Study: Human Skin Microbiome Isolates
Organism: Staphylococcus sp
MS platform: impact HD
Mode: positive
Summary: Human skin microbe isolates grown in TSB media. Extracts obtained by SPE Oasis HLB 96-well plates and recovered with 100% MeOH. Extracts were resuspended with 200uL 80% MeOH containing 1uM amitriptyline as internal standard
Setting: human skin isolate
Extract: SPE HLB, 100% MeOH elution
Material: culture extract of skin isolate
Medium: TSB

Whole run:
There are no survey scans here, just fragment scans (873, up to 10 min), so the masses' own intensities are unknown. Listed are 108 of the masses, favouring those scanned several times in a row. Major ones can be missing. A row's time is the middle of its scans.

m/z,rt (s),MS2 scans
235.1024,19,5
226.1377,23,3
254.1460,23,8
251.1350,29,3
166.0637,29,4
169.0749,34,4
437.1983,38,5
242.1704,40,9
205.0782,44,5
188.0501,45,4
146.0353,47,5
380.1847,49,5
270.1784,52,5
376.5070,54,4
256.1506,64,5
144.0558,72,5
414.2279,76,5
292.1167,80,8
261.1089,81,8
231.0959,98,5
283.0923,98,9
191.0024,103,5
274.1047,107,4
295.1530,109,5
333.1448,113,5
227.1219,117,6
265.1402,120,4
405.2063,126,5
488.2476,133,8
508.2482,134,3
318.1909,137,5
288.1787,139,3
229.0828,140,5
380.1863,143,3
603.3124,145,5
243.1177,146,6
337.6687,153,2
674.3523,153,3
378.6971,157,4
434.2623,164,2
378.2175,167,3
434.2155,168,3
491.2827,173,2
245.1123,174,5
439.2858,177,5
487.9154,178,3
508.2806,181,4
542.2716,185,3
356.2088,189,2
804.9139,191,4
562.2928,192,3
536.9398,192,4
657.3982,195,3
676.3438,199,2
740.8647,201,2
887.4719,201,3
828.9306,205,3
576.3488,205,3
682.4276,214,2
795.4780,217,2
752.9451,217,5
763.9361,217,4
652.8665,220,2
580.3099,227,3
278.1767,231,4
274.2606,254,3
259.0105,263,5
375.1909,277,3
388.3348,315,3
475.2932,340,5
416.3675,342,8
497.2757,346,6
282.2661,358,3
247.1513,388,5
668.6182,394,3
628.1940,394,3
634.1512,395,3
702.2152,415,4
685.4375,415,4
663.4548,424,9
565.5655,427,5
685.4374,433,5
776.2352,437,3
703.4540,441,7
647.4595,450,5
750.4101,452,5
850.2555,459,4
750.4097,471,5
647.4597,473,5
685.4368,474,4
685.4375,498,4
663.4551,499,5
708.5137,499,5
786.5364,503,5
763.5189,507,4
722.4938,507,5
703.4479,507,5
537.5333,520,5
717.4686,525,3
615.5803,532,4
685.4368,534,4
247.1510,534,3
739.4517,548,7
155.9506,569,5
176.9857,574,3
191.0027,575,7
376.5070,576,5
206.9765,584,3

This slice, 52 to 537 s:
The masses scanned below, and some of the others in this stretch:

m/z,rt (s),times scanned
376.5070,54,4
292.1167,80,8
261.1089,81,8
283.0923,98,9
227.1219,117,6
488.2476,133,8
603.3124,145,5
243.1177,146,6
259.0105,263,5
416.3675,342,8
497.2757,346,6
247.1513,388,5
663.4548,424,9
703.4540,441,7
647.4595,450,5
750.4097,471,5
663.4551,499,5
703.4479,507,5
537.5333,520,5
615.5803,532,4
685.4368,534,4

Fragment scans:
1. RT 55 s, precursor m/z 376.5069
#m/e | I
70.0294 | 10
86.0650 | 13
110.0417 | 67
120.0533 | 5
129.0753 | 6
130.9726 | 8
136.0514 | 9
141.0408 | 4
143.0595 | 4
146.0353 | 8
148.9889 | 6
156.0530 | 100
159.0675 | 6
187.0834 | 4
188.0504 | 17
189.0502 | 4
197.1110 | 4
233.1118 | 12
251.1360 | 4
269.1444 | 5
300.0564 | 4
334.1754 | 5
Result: Likely inorganic or metal-containing ion. A better scan would help confirm this.

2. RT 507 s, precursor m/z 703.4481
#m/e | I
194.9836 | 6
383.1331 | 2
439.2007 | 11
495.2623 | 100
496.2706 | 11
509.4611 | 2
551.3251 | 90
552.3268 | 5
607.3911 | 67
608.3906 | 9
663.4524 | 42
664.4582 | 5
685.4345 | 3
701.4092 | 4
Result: Ion formula probably C42H65NaO5P+.
Annotated peaks: m/z 439.2007 C24H33NaO4P+; m/z 495.2623 C28H41NaO4P+; m/z 496.2706 C28H42NaO4P+•; m/z 551.3251 C32H49NaO4P+; m/z 607.3911 C38H56O4P+ (C4H9NaO lost)

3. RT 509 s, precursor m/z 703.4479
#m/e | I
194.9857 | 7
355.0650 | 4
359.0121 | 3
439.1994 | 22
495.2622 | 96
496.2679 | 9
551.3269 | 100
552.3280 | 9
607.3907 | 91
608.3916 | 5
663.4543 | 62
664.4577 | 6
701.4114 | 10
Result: Ion formula probably C42H65NaO5P+.
Annotated peaks: m/z 439.1994 C24H33NaO4P+; m/z 495.2622 C28H41NaO4P+; m/z 663.4543 C42H64O4P+ (HNaO lost)

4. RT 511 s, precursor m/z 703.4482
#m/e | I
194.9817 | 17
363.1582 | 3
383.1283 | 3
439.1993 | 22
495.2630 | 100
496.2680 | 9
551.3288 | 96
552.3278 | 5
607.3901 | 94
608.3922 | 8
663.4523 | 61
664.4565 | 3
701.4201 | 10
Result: Ion formula probably C42H65NaO5P+.
Annotated peaks: m/z 194.9817 C6H5NaO4P+; m/z 495.2630 C28H41NaO4P+; m/z 551.3288 C34H48O4P+

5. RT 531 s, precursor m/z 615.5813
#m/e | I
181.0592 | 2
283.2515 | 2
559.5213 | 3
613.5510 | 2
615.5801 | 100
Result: Likely inorganic or metal-containing ion. A better scan would help confirm this.

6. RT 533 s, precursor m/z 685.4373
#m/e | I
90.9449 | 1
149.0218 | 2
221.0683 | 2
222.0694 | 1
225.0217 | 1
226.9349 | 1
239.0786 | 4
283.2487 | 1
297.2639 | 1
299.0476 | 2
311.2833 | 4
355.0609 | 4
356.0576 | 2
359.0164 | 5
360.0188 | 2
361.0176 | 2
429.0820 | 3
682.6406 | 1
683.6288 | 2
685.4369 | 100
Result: Ion formula C42H63NaO4P+; adduct and structure open. Another ion of the same compound would help confirm this.

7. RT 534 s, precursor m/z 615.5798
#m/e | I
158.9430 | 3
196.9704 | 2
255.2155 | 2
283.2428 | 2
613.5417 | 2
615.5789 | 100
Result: Likely inorganic or metal-containing ion.

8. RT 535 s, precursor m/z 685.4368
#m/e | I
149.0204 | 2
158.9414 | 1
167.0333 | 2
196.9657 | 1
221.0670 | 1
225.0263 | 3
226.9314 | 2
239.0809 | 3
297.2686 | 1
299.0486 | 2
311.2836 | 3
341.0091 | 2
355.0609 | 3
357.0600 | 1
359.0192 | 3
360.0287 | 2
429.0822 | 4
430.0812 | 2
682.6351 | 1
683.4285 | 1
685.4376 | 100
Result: Ion formula C42H63NaO4P+; adduct and structure open. Another ion of the same compound would help confirm this.

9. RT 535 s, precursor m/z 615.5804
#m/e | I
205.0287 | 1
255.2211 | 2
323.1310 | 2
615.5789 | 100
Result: Ion formula probably C38H76N2NaO2+. A better scan would help confirm this.

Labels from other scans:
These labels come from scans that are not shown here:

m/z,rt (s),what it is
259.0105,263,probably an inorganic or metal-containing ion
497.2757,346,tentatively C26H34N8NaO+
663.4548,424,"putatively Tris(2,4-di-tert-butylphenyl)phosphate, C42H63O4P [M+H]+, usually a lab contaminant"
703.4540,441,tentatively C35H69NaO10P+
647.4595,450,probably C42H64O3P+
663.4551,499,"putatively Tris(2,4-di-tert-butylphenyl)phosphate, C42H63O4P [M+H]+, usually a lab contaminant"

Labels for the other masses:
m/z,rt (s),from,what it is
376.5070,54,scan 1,probably an inorganic or metal-containing ion
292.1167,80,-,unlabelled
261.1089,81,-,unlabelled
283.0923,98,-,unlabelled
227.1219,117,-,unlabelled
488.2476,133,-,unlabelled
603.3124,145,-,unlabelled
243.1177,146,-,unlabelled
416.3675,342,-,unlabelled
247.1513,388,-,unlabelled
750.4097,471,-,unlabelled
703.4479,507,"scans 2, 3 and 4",tentatively C42H65NaO5P+
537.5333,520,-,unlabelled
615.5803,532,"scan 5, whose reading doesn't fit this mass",unlabelled
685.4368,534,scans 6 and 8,probably C42H63NaO4P+